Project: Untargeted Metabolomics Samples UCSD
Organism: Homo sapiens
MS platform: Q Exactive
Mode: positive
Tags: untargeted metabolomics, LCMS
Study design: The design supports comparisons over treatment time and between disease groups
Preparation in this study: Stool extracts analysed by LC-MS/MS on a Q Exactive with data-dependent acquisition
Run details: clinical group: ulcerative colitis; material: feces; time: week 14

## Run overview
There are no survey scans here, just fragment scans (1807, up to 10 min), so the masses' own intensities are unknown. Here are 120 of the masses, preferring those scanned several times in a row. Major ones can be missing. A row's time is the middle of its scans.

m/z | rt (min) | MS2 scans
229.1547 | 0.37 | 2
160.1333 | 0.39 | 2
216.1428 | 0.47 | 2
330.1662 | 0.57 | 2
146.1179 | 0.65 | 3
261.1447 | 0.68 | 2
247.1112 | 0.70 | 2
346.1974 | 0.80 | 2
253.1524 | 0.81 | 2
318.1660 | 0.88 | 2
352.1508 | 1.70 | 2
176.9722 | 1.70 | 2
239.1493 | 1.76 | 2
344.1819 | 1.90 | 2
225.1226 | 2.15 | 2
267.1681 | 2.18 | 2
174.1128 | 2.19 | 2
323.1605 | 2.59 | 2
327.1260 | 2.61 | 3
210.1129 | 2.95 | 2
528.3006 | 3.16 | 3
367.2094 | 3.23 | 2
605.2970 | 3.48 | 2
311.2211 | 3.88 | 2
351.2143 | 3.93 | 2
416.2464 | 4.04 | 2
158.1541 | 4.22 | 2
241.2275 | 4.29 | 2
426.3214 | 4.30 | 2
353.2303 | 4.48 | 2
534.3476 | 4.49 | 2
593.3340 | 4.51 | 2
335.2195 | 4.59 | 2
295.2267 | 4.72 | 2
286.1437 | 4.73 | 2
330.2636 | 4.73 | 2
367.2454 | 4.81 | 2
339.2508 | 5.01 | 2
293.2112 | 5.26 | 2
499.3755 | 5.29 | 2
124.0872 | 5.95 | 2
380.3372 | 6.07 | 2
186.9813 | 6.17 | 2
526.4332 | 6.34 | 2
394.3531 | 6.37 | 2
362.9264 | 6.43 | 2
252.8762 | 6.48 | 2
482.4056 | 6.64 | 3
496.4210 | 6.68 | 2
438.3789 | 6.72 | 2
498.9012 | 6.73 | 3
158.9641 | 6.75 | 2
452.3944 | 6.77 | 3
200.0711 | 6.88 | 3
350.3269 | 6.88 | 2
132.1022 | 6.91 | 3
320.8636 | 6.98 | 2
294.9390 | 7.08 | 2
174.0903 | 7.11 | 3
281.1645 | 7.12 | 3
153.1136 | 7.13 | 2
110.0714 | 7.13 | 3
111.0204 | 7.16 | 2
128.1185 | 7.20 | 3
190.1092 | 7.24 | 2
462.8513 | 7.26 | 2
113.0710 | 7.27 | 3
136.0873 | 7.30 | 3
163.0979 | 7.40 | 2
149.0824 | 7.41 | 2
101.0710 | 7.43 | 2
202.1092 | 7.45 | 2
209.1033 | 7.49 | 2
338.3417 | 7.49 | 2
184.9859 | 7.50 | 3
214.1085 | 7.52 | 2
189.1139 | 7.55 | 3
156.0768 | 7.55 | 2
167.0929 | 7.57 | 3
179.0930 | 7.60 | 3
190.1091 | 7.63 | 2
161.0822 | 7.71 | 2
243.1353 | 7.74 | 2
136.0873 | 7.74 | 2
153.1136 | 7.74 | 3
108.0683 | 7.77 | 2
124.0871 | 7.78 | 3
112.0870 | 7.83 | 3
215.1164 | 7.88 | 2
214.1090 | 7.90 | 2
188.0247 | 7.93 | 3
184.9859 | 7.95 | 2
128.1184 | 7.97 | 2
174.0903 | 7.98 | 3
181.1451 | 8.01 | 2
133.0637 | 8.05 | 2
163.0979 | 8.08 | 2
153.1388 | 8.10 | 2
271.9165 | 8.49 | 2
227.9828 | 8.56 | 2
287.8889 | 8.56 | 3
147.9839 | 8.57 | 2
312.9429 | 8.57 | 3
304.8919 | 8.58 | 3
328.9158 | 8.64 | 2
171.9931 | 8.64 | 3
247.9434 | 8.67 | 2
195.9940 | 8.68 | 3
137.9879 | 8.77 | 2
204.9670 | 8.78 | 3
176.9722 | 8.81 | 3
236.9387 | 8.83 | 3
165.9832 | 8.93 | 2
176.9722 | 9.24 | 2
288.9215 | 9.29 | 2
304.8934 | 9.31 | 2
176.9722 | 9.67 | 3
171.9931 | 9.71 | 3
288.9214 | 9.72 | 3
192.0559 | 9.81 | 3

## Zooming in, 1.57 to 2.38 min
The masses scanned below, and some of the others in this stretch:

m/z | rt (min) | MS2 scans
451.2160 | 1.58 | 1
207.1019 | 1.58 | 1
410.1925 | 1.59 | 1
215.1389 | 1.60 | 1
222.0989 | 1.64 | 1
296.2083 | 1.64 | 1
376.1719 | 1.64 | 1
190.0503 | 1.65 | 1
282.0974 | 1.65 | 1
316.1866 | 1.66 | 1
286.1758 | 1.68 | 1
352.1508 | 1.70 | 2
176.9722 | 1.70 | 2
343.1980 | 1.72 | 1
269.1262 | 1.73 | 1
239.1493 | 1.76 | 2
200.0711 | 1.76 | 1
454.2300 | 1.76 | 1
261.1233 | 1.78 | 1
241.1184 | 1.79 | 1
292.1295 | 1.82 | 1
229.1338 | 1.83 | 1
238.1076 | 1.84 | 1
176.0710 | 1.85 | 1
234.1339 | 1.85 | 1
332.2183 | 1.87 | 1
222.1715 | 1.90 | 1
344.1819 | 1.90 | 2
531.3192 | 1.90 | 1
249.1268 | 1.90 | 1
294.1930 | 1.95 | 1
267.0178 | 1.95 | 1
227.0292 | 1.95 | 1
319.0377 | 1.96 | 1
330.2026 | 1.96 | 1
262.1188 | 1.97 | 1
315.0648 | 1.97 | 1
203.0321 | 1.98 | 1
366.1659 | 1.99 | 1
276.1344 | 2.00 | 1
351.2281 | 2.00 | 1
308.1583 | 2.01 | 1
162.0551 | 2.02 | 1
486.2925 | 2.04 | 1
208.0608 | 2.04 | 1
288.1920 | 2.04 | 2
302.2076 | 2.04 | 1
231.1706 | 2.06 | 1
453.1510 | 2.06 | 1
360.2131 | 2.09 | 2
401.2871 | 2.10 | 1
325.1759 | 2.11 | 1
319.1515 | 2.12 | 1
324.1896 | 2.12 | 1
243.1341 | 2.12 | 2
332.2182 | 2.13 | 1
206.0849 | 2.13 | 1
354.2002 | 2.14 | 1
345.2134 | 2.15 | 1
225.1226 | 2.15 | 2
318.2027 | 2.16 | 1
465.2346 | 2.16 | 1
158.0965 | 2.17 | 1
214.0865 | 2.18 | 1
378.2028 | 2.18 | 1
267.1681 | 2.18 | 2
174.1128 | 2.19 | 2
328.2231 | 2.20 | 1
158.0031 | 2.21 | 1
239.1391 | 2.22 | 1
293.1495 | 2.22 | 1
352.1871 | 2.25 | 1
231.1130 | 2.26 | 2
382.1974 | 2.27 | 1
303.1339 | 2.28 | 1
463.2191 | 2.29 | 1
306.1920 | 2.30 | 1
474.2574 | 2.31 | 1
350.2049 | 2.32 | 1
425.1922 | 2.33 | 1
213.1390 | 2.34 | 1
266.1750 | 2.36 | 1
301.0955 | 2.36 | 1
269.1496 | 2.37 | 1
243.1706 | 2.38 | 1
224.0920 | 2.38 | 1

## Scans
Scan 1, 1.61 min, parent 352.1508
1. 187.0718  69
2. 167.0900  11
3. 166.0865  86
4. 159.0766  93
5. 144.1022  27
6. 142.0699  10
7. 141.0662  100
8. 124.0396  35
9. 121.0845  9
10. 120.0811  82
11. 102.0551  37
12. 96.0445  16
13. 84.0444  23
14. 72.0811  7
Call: The ion is C16H22N3O6+. Class: Carboxylic acids and derivatives.
Peaks: 72.0811: C4H10N+ | 84.0444: C4H6NO+ | 96.0445: C5H6NO+ | 102.0551: C4H8NO2+ | 120.0811: C8H10N+ | 124.0396: C6H6NO2+ | 141.0662: C6H9N2O2+ | 144.1022: C7H14NO2+ | 159.0766: C6H11N2O3+ | 166.0865: C9H12NO2+ | 187.0718: C7H11N2O4+

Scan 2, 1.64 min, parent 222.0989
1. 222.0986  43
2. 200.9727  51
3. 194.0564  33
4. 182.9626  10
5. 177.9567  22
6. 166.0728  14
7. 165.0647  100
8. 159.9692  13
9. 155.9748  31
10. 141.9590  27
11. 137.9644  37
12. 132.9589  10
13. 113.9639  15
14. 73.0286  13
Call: [M+H]+ of C9H11N5O2; a weak lead is Isosepiapterin, CCC(=O)C1=Nc2c([nH]c(N)nc2=O)NC1 or something close to it. Some main peaks are unassigned, so the spectrum may be mixed.

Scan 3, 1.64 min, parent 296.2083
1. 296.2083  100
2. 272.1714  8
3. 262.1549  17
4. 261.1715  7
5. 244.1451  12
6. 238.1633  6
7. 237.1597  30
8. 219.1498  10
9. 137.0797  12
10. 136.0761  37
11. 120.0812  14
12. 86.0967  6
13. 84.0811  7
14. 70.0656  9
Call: Neutral losses: H2O + NH3 to 261.1715. Fragments with one fitting formula: 120.0812 C8H10N+, 86.0967 C5H12N+, 84.0811 C5H10N+, 70.0656 C4H8N+.

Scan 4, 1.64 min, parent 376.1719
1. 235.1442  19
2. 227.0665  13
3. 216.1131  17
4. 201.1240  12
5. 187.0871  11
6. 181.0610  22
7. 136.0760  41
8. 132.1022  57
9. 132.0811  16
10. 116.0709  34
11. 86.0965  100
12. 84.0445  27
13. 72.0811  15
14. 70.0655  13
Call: [M+H]+ of C15H25N3O8; a weak lead is Glu-Asp-Leu, CC(C)CC(NC(=O)C(CC(=O)O)NC(=O)C(N)CCC(=O)O)C(=O)O or something close to it.
Peaks: 70.0655: C4H8N+ | 72.0811: C4H10N+ | 84.0445: C4H6NO+ | 86.0965: C5H12N+ | 116.0709: C5H10NO2+ | 132.0811: C9H10N+ | 132.1022: C6H14NO2+ | 136.0760: C8H10NO+ | 181.0610: C8H9N2O3+ | 187.0871: C11H11N2O+ | 201.1240: C9H17N2O3+ | 216.1131: C12H14N3O+ | 227.0665: C9H11N2O5+ | 235.1442: C13H19N2O2+

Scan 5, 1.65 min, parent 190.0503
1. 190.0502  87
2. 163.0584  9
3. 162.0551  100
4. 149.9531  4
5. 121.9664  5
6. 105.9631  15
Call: Likely Kynurenic acid, O=C(O)c1cc(=O)c2ccccc2[nH]1 (C10H7NO3, [M+H]+). Class: Quinolines and derivatives. A better scan would help confirm this.
Ranked candidates for C10H7NO3 [M+H]+: Kynurenic acid, O=C(O)c1cc(=O)c2ccccc2[nH]1: 0.76 | other: 0.24
Peaks: 162.0551: C9H8NO2+ loss of CO | 190.0502: C10H8NO3+ precursor

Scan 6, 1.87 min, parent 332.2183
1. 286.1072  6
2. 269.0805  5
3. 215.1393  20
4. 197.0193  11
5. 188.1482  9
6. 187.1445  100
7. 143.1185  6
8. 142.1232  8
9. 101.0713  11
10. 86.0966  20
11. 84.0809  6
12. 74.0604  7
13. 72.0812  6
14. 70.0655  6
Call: Ion C15H30N3O5+, likely [M+H]+ of C15H29N3O5; structure open.
Ranked candidates for C15H29N3O5 [M+H]+: Thr-Leu-Val, CC(C)CC(NC(=O)C(N)C(C)O)C(=O)NC(C(=O)O)C(C)C: 0.16 | Thr-Ile-Val, CCC(C)C(NC(=O)C(N)C(C)O)C(=O)NC(C(=O)O)C(C)C: 0.11 | other: 0.73
Peaks: 70.0655: C4H8N+ | 72.0812: C4H10N+ | 74.0604: C3H8NO+ | 84.0809: C5H10N+ | 86.0966: C5H12N+ | 101.0713: C4H9N2O+ | 142.1232: C8H16NO+ | 143.1185: C7H15N2O+ | 187.1445: C9H19N2O2+ | 215.1393: C10H19N2O3+

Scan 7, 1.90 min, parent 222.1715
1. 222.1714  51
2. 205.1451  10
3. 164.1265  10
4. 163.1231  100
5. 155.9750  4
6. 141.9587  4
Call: Ion C11H20N5+, likely [M+H]+ of C11H19N5; structure open.
Peaks: 163.1231: C10H15N2+ loss of CH5N3 | 205.1451: C11H17N4+ loss of NH3 | 222.1714: C11H20N5+ precursor

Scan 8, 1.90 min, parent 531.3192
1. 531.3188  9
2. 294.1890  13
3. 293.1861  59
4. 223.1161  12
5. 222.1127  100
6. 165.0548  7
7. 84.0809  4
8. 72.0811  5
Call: Likely Kukoamine A, O=C(CCc1ccc(O)c(O)c1)NCCCNCCCCNCCCNC(=O)CCc1ccc(O)c(O)c1 (C28H42N4O6, [M+H]+).
Ranked candidates for C28H42N4O6 [M+H]+: Kukoamine A, O=C(CCc1ccc(O)c(O)c1)NCCCNCCCCNCCCNC(=O)CCc1ccc(O)c(O)c1: 0.79 | Kukoamine B, NCCCN(CCCCNCCCNC(=O)CCc1ccc(O)c(O)c1)C(=O)CCc1ccc(O)c(O)c1: 0.14 | other: 0.07
Peaks: 72.0811: C4H10N+ | 84.0809: C5H10N+ | 165.0548: C9H9O3+ (*C(=O)CCc1ccc(O)c(O)c1) | 222.1127: C12H16NO3+ (*CCCNC(=O)CCc1ccc(O)c(O)c1) | 293.1861: C16H25N2O3+ (*CCCCNCCCNC(=O)CCc1ccc(O)c(O)c1) | 531.3188: C28H43N4O6+ precursor

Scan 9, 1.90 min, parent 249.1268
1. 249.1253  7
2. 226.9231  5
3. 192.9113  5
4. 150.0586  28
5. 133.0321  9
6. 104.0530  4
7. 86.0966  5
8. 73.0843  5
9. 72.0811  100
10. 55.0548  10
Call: Ion C10H21N2O3S+, likely [M+H]+ of C10H20N2O3S; structure open.
Peaks: 55.0548: C4H7+ | 72.0811: C4H10N+ | 86.0966: C5H12N+ | 104.0530: C4H10NS+ | 133.0321: C5H9O2S+ | 150.0586: C5H12NO2S+ loss of C5H9NO | 249.1253: C10H21N2O3S+ precursor

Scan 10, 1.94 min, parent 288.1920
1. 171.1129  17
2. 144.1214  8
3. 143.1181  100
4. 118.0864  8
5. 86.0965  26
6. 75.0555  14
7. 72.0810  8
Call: Ion C13H26N3O4+, likely [M+H]+ of C13H25N3O4; structure open.
Ranked candidates for C13H25N3O4 [M+H]+: Gly-Ile-Val, CCC(C)C(NC(=O)CN)C(=O)NC(C(=O)O)C(C)C: 0.23 | Gly-Leu-Val, CC(C)CC(NC(=O)CN)C(=O)NC(C(=O)O)C(C)C: 0.07 | other: 0.70
Peaks: 72.0810: C4H10N+ | 75.0555: C2H7N2O+ | 86.0965: C5H12N+ | 118.0864: C5H12NO2+ | 143.1181: C7H15N2O+ | 171.1129: C8H15N2O2+

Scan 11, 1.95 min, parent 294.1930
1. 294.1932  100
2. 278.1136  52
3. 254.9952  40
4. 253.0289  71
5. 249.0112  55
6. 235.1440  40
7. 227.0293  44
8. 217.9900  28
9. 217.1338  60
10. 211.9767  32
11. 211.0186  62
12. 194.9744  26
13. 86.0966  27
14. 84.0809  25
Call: Fragments with one fitting formula: 86.0966 C5H12N+, 84.0809 C5H10N+.

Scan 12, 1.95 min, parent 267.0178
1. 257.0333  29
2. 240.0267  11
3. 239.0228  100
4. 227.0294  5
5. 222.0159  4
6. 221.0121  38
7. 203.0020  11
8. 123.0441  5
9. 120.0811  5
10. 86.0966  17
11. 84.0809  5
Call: Neutral losses: CO to 239.0228, CH2O2 to 221.0121, CH2O2 + H2O to 203.0020. Fragments with one fitting formula: 123.0441 C7H7O2+.

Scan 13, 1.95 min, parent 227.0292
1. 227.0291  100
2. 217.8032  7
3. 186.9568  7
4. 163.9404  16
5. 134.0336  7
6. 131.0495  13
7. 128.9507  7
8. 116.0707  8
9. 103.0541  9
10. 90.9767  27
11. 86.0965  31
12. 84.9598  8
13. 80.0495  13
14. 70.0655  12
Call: No confident match or formula.

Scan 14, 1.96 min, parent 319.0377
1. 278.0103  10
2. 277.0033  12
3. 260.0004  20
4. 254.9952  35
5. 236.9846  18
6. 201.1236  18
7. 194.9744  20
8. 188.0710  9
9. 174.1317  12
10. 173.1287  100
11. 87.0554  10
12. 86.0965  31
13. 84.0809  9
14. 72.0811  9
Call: Reads as iron adduct ion (FeC13H15N2O4+).

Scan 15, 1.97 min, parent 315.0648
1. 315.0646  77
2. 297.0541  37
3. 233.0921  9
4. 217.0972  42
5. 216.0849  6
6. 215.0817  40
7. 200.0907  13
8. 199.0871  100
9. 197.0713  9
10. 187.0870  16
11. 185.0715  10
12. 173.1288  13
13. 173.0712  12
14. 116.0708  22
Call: Ion C12H15N2O6S+, likely [M+H]+ of C12H14N2O6S; structure open.
Peaks: 116.0708: C5H10NO2+ | 173.0712: C10H9N2O+ | 185.0715: C11H9N2O+ | 187.0870: C11H11N2O+ | 215.0817: C12H11N2O2+ | 217.0972: C12H13N2O2+ loss of H2O4S | 233.0921: C12H13N2O3+ loss of H2O3S | 297.0541: C12H13N2O5S+ loss of H2O | 315.0646: C12H15N2O6S+ precursor

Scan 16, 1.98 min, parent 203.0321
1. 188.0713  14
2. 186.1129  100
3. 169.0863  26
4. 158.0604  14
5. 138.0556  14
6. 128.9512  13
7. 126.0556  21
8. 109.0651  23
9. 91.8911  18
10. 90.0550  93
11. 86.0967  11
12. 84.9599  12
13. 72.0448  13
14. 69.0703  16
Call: Fragments with one fitting formula: 126.0556 C6H8NO2+, 72.0448 C3H6NO+.

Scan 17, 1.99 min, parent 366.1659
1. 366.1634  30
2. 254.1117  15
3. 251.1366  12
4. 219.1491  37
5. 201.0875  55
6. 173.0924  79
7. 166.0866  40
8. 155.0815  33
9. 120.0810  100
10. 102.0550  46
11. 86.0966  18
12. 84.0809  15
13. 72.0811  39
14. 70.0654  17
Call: [M+H]+ of C17H23N3O6; a weak lead is Glu-Ala-Phe, CC(NC(=O)C(N)CCC(=O)O)C(=O)NC(Cc1ccccc1)C(=O)O or something close to it.
Ranked candidates for C17H23N3O6 [M+H]+: Glu-Ala-Phe, CC(NC(=O)C(N)CCC(=O)O)C(=O)NC(Cc1ccccc1)C(=O)O: 0.42 | other: 0.58
Peaks: 70.0654: C4H8N+ | 72.0811: C4H10N+ | 84.0809: C5H10N+ | 86.0966: C5H12N+ | 102.0550: C4H8NO2+ | 120.0810: C8H10N+ | 155.0815: C7H11N2O2+ | 166.0866: C9H12NO2+ | 173.0924: C7H13N2O3+ | 201.0875: C8H13N2O4+ | 219.1491: C13H19N2O+ | 366.1634: C17H24N3O6+ precursor

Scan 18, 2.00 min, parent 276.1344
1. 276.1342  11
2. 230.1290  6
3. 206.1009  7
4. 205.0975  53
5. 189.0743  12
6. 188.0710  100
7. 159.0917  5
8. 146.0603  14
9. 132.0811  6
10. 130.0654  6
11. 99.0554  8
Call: [M+H]+ of C14H17N3O3; probably Alanyl-tryptophan, CC(N)C(=O)NC(Cc1c[nH]c2ccccc12)C(=O)O or a near isomer. Class: Carboxylic acids and derivatives.
Peaks: 99.0554: C4H7N2O+ | 130.0654: C9H8N+ | 132.0811: C9H10N+ | 146.0603: C9H8NO+ | 159.0917: C10H11N2+ | 188.0710: C11H10NO2+ loss of C3H8N2O | 205.0975: C11H13N2O2+ loss of C3H5NO | 230.1290: C13H16N3O+ loss of CH2O2 | 276.1342: C14H18N3O3+ precursor

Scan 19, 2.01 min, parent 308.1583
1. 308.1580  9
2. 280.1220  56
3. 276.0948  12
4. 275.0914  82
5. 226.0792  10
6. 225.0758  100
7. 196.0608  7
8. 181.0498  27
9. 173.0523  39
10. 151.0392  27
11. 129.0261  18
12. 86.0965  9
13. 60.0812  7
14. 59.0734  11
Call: The ion is C13H23N3NaO4+. This ion alone may not settle the call.

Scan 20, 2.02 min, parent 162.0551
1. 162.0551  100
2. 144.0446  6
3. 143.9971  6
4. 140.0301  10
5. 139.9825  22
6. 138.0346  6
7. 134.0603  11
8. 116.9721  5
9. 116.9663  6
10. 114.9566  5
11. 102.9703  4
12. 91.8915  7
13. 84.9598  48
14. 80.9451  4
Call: Ion formula probably C9H8NO2+.

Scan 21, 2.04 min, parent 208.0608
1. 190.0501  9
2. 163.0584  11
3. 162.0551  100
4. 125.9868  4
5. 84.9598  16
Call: Ion C10H10NO4+, likely [M+H]+ of C10H9NO4; structure open.
Peaks: 162.0551: C9H8NO2+ loss of CH2O2 | 190.0501: C10H8NO3+ loss of H2O

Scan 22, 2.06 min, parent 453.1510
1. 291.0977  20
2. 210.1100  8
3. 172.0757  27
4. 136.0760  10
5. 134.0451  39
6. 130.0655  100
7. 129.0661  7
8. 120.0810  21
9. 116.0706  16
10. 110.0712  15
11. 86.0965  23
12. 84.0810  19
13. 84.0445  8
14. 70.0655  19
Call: [M+H]+ of C20H24N2O10; a weak lead is O=C(O)CC(NC(=O)Cc1c[nH]c2ccccc12)C(=O)OC1OC(CO)C(O)C(O)C1O or something close to it.
Peaks: 70.0655: C4H8N+ | 84.0445: C4H6NO+ | 84.0810: C5H10N+ | 86.0965: C5H12N+ | 116.0706: C5H10NO2+ | 120.0810: C8H10N+ | 129.0661: C5H9N2O2+ | 130.0655: C9H8N+ | 134.0451: C4H8NO4+ | 136.0760: C8H10NO+ | 172.0757: C11H10NO+ | 291.0977: C14H15N2O5+

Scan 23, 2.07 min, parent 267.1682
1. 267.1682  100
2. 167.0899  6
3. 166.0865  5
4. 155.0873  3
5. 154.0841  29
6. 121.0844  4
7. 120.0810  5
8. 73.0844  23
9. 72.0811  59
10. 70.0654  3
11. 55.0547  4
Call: Ion C12H24N2NaO3+, likely [M+Na]+ of C12H24N2O3; structure open.
Ranked candidates for C12H24N2O3 [M+Na]+: Leucylleucine, CC(C)CC(N)C(=O)NC(CC(C)C)C(=O)O: 0.23 | H-Ile-Leu-OH, CCC(C)C(N)C(=O)NC(CC(C)C)C(=O)O: 0.07 | Isoleucylisoleucine, CCC(C)C(N)C(=O)NC(C(=O)O)C(C)CC: 0.06 | H-Leu-Ile-OH, CCC(C)C(NC(=O)C(N)CC(C)C)C(=O)O: 0.04 | other: 0.60
Peaks: 55.0547: C4H7+ | 70.0654: C4H8N+ | 72.0811: C4H10N+ | 120.0810: C8H10N+ | 154.0841: C6H13NNaO2+ | 166.0865: C9H12NO2+ | 267.1682: C12H24N2NaO3+ precursor

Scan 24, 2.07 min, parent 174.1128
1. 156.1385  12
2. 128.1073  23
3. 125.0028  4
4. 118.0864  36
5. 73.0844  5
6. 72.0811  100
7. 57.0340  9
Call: Ion C8H16NO3+, likely [M+H]+ of C8H15NO3; structure open.
Ranked candidates for C8H15NO3 [M+H]+: 3-methyl-2-(propanoylamino)butanoic acid, CCC(=O)NC(C(=O)O)C(C)C: 0.31 | 2-(propanoylamino)pentanoic acid, CCCC(NC(=O)CC)C(=O)O: 0.08 | other: 0.61
Peaks: 57.0340: C3H5O+ | 72.0811: C4H10N+ | 118.0864: C5H12NO2+ loss of C3H4O | 128.1073: C7H14NO+ loss of CH2O2

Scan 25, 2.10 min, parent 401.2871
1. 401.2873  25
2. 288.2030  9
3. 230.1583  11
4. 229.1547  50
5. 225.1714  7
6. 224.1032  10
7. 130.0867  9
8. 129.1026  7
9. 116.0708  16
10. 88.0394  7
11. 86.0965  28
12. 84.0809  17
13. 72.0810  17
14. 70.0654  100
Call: [M+H]+ of C18H36N6O4; probably isoleucylleucylarginine, CCC(C)C(N)C(=O)NC(CC(C)C)C(=O)NC(CCCN=C(N)N)C(=O)O or a near isomer. Class: Polypeptides.
Peaks: 70.0654: C4H8N+ | 72.0810: C4H10N+ | 84.0809: C5H10N+ | 86.0965: C5H12N+ | 88.0394: C3H6NO2+ | 116.0708: C5H10NO2+ | 129.1026: C6H13N2O+ | 130.0867: C6H12NO2+ | 225.1714: C11H21N4O+ | 229.1547: C11H21N2O3+ | 288.2030: C12H26N5O3+ | 401.2873: C18H37N6O4+ precursor

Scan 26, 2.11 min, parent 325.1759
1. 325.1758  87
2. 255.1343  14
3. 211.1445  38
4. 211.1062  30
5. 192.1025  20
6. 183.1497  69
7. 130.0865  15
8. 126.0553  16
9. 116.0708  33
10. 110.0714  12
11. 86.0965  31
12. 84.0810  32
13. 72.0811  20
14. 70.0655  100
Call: Ion formula probably C16H25N2O5+.
Peaks: 70.0655: C4H8N+ | 72.0811: C4H10N+ | 84.0810: C5H10N+ | 86.0965: C5H12N+ | 116.0708: C5H10NO2+ | 126.0553: C6H8NO2+ | 130.0865: C6H12NO2+ | 183.1497: C10H19N2O+ | 192.1025: C11H14NO2+ | 211.1445: C11H19N2O2+ | 255.1343: C12H19N2O4+ loss of C4H6O | 325.1758: C16H25N2O5+ precursor

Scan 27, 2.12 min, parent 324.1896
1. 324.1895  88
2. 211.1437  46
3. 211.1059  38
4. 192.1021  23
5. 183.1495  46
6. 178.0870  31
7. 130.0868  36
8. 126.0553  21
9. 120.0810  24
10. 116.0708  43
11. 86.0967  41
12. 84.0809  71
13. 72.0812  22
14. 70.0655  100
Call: Ion C14H27N3NaO4+, likely [M+Na]+ of C14H27N3O4; structure open. A better scan would help confirm this.
Peaks: 70.0655: C4H8N+ | 72.0812: C4H10N+ | 84.0809: C5H10N+ | 86.0967: C5H12N+ | 116.0708: C5H10NO2+ | 120.0810: C8H10N+ | 126.0553: C6H8NO2+ | 130.0868: C6H12NO2+ | 178.0870: C10H12NO2+ | 183.1495: C10H19N2O+ | 192.1021: C11H14NO2+ | 211.1059: C8H16N2NaO3+ | 211.1437: C11H19N2O2+ | 324.1895: C14H27N3NaO4+ precursor

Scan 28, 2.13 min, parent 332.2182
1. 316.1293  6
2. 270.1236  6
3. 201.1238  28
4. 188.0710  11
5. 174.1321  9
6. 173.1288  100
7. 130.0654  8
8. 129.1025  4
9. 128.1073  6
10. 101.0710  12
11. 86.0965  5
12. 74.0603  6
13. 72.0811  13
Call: Ion C15H30N3O5+, likely [M+H]+ of C15H29N3O5; structure open.
Ranked candidates for C15H29N3O5 [M+H]+: Thr-Val-Leu, CC(C)CC(NC(=O)C(NC(=O)C(N)C(C)O)C(C)C)C(=O)O: 0.21 | Thr-Val-Ile, CCC(C)C(NC(=O)C(NC(=O)C(N)C(C)O)C(C)C)C(=O)O: 0.09 | other: 0.70
Peaks: 72.0811: C4H10N+ | 74.0603: C3H8NO+ | 86.0965: C5H12N+ | 101.0710: C4H9N2O+ | 128.1073: C7H14NO+ | 129.1025: C6H13N2O+ | 130.0654: C9H8N+ | 173.1288: C8H17N2O2+ | 201.1238: C9H17N2O3+

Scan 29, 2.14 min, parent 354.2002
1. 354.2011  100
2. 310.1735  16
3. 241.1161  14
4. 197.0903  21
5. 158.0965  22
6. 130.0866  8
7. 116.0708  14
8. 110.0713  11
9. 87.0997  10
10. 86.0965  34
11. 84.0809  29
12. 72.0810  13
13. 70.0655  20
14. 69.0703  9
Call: Appears at about the same time as scan 28, and together they fit one molecule, C15H29N3O5, as [M+H]+ there and [M+Na]+ here. The ion is then C15H29N3NaO5+.
Peaks: 69.0703: C5H9+ | 70.0655: C4H8N+ | 72.0810: C4H10N+ | 84.0809: C5H10N+ | 86.0965: C5H12N+ | 110.0713: C5H8N3+ | 116.0708: C5H10NO2+ | 130.0866: C6H12NO2+ | 158.0965: C11H12N+ | 197.0903: C7H14N2NaO3+ | 241.1161: C9H18N2NaO4+ | 310.1735: C13H25N3NaO4+ loss of C2H4O | 354.2011: C15H29N3NaO5+ precursor

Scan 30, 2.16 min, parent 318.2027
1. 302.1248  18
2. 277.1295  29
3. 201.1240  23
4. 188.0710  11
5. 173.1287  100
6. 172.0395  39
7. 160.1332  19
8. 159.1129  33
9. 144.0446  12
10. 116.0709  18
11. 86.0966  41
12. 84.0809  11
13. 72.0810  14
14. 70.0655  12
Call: Ion C14H28N3O5+, likely [M+H]+ of C14H27N3O5; structure open. A better scan would help confirm this.
Ranked candidates for C14H27N3O5 [M+H]+: Ser-Val-Leu, CC(C)CC(NC(=O)C(NC(=O)C(N)CO)C(C)C)C(=O)O: 0.07 | Ser-Val-Ile, CCC(C)C(NC(=O)C(NC(=O)C(N)CO)C(C)C)C(=O)O: 0.05 | other: 0.88
Peaks: 70.0655: C4H8N+ | 72.0810: C4H10N+ | 84.0809: C5H10N+ | 86.0966: C5H12N+ | 116.0709: C5H10NO2+ | 144.0446: C9H6NO+ | 159.1129: C7H15N2O2+ | 160.1332: C8H18NO2+ | 172.0395: C10H6NO2+ | 173.1287: C8H17N2O2+ | 201.1240: C9H17N2O3+

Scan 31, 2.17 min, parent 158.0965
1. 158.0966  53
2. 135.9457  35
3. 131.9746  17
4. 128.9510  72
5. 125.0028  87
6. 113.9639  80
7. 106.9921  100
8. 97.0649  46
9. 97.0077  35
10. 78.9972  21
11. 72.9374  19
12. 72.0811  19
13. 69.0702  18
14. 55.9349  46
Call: Ion formula probably C11H12N+. May be an in-source fragment. Some main peaks are unassigned, so the spectrum may be mixed.

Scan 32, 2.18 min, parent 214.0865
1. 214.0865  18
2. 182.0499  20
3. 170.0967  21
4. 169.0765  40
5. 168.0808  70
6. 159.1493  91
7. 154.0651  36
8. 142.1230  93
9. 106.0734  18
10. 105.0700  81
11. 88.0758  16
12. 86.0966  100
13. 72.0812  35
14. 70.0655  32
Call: Ion formula probably C13H12NO2+. A better scan would help confirm this.

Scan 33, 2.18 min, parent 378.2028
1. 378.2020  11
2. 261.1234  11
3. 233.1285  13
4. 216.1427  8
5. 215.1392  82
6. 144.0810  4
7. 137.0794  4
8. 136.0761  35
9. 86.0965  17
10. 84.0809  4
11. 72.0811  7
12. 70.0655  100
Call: [M+H]+ of C19H27N3O5; a weak lead is Tyr-Pro-Val, CC(C)C(NC(=O)C1CCCN1C(=O)C(N)Cc1ccc(O)cc1)C(=O)O or something close to it. Class: Carboxylic acids and derivatives.
Peaks: 70.0655: C4H8N+ | 72.0811: C4H10N+ | 84.0809: C5H10N+ | 86.0965: C5H12N+ | 136.0761: C8H10NO+ | 144.0810: C10H10N+ | 215.1392: C10H19N2O3+ | 233.1285: C13H17N2O2+ | 261.1234: C14H17N2O3+ | 378.2020: C19H28N3O5+ precursor

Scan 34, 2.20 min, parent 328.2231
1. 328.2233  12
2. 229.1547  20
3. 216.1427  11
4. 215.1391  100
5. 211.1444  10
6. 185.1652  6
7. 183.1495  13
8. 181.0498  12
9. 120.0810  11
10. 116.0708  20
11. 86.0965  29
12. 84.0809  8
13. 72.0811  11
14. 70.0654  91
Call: Ion C16H30N3O4+, likely [M+H]+ of C16H29N3O4; structure open.
Ranked candidates for C16H29N3O4 [M+H]+: Ile-Pro-Val, CCC(C)C(N)C(=O)N1CCCC1C(=O)NC(C(=O)O)C(C)C: 0.28 | Leu-Pro-Val, CC(C)CC(N)C(=O)N1CCCC1C(=O)NC(C(=O)O)C(C)C: 0.10 | CCC(C)C(NC(=O)C1CCCN1C(=O)C(N)C(C)C)C(=O)O: 0.03 | other: 0.59
Peaks: 70.0654: C4H8N+ | 72.0811: C4H10N+ | 84.0809: C5H10N+ | 86.0965: C5H12N+ | 116.0708: C5H10NO2+ | 120.0810: C8H10N+ | 183.1495: C10H19N2O+ | 185.1652: C10H21N2O+ | 211.1444: C11H19N2O2+ | 215.1391: C10H19N2O3+ | 229.1547: C11H21N2O3+ loss of C5H9NO | 328.2233: C16H30N3O4+ precursor

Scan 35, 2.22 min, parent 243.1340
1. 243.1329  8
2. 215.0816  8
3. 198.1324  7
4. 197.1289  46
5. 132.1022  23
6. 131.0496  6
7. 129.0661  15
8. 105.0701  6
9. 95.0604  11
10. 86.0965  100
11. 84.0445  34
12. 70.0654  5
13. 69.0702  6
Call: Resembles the [M+H]+ spectrum of Pyroglutamylvaline (CC(C)C(NC(=O)C1CCC(=O)N1)C(=O)O, m/z 229.1183); the precursor differs by +CH2. Formula C11H18N2O4, [M+H]+. Probably one more CH2 (methylated form or homolog); the site is not known. The scaffold is a hypothesis.
Peaks: 69.0702: C5H9+ | 70.0654: C4H8N+ | 84.0445: C4H6NO+ | 86.0965: C5H12N+ | 129.0661: C5H9N2O2+ | 132.1022: C6H14NO2+ | 197.1289: C10H17N2O2+ loss of CH2O2 | 243.1329: C11H19N2O4+ precursor

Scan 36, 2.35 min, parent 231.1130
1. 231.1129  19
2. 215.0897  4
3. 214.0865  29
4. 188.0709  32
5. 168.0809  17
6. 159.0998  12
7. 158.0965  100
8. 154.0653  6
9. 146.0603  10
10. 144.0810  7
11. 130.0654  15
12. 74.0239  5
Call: [M+H]+ of Tetrahydroharman-3-carboxylic acid (C13H14N2O2); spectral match. CC1NC(C(=O)O)Cc2c1[nH]c1ccccc21.
Peaks: 74.0239: C2H4NO2+ | 130.0654: C9H8N+ indolylmethyl (quinolinium) | 144.0810: C10H10N+ loss of C3H5NO2 | 146.0603: C9H8NO+ loss of C4H7NO | 154.0653: C11H8N+ loss of C2H7NO2 | 158.0965: C11H12N+ loss of C2H3NO2 | 168.0809: C12H10N+ loss of CH5NO2 | 188.0709: C11H10NO2+ loss of C2H5N | 214.0865: C13H12NO2+ loss of NH3 | 231.1129: C13H15N2O2+ precursor

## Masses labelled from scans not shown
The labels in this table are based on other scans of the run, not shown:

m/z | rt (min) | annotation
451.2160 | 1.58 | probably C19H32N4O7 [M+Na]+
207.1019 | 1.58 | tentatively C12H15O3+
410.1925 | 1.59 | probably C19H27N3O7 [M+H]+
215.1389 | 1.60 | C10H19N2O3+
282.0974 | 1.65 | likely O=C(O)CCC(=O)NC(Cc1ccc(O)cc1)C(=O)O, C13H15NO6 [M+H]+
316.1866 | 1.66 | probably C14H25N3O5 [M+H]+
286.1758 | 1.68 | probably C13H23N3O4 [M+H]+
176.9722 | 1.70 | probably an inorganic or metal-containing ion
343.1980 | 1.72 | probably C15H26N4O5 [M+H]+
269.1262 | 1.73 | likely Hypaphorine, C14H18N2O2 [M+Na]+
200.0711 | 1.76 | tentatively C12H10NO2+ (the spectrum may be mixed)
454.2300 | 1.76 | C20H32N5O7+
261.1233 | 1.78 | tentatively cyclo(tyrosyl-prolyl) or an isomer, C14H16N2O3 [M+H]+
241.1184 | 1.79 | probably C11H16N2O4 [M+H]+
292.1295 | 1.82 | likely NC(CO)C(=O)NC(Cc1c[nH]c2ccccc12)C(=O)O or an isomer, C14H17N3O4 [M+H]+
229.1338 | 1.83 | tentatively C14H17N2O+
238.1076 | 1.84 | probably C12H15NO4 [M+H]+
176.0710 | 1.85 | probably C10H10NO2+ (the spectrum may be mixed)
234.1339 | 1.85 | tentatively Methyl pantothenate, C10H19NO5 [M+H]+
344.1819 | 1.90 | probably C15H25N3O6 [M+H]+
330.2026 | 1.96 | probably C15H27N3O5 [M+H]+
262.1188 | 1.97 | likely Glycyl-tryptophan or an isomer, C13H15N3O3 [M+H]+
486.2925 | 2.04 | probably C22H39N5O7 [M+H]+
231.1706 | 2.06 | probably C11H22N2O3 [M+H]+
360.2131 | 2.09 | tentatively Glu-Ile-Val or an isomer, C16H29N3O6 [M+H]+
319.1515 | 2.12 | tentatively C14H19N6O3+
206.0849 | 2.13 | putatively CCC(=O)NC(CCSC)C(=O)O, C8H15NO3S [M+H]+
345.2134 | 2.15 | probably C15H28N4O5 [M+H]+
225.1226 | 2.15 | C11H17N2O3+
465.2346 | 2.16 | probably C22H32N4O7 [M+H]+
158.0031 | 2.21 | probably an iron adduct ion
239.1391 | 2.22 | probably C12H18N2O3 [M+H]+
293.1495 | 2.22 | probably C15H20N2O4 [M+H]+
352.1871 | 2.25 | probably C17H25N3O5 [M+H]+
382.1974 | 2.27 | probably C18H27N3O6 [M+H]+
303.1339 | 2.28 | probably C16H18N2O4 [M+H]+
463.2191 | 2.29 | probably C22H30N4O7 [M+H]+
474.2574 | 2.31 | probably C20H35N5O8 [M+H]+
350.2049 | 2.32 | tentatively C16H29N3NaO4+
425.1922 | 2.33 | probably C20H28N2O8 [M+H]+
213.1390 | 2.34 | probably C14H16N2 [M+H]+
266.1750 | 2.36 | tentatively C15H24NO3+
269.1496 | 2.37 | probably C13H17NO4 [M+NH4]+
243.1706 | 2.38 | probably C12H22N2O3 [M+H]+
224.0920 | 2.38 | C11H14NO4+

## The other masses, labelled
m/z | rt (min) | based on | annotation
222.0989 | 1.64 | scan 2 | tentatively Isosepiapterin or an isomer, C9H11N5O2 [M+H]+ (the spectrum may be mixed)
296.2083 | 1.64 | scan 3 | unlabelled
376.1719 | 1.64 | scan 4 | tentatively Glu-Asp-Leu or an isomer, C15H25N3O8 [M+H]+
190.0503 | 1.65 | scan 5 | likely Kynurenic acid, C10H7NO3 [M+H]+
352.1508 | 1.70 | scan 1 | C16H22N3O6+
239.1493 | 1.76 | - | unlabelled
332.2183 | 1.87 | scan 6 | probably C15H29N3O5 [M+H]+
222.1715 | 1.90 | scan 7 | probably C11H19N5 [M+H]+
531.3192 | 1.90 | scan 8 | likely Kukoamine A, C28H42N4O6 [M+H]+
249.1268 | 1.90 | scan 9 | probably C10H20N2O3S [M+H]+
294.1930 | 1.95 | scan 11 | unlabelled
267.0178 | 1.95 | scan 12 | unlabelled
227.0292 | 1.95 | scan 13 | unlabelled
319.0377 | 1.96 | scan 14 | probably an iron adduct ion
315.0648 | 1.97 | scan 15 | probably C12H14N2O6S [M+H]+
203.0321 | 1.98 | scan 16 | unlabelled
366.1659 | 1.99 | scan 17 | tentatively Glu-Ala-Phe or an isomer, C17H23N3O6 [M+H]+
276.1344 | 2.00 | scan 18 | likely Alanyl-tryptophan or an isomer, C14H17N3O3 [M+H]+
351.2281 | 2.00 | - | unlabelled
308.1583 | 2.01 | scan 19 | probably C13H23N3NaO4+
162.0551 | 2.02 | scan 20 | tentatively C9H8NO2+
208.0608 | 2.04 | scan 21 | probably C10H9NO4 [M+H]+
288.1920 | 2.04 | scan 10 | probably C13H25N3O4 [M+H]+
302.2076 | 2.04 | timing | probably [M+H]+ of the molecule that gives 324.1896 (C14H27N3O4)
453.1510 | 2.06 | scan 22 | tentatively O=C(O)CC(NC(=O)Cc1c[nH]c2ccccc12)C(=O)OC1OC(CO)C(O)C(O)C1O or an isomer, C20H24N2O10 [M+H]+
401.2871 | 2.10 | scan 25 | likely isoleucylleucylarginine or an isomer, C18H36N6O4 [M+H]+
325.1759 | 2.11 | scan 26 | tentatively C16H25N2O5+
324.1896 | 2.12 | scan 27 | probably C14H27N3O4 [M+Na]+
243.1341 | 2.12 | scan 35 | probably C11H18N2O4 [M+H]+
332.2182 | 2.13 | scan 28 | probably C15H29N3O5 [M+H]+
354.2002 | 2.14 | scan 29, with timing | probably [M+Na]+ of the molecule that gives 332.2182 (C15H29N3O5)
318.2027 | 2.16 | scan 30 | probably C14H27N3O5 [M+H]+
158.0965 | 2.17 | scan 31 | tentatively C11H12N+ (the spectrum may be mixed)
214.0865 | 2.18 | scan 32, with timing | probably [M+H-NH3]+ of the molecule that gives 231.1130 (putatively Tetrahydroharman-3-carboxylic acid)
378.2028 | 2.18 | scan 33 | tentatively Tyr-Pro-Val or an isomer, C19H27N3O5 [M+H]+
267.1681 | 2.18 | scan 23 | probably C12H24N2O3 [M+Na]+
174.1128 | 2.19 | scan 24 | probably C8H15NO3 [M+H]+
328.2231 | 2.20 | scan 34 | probably C16H29N3O4 [M+H]+
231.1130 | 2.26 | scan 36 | putatively Tetrahydroharman-3-carboxylic acid, C13H14N2O2 [M+H]+
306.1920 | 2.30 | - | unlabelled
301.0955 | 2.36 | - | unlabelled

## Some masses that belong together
- At 2.12 min, 2 masses probably come from one molecule, C14H27N3O4: 324.1896 [M+Na]+ and 302.2076 [M+H]+.
- At 2.13 min, 2 masses probably come from one molecule, C15H29N3O5: 332.2182 [M+H]+ and 354.2002 [M+Na]+.
- At 2.26 min, 2 masses probably come from one molecule, putatively Tetrahydroharman-3-carboxylic acid (C13H14N2O2): 231.1130 [M+H]+ and 214.0865 [M+H-NH3]+.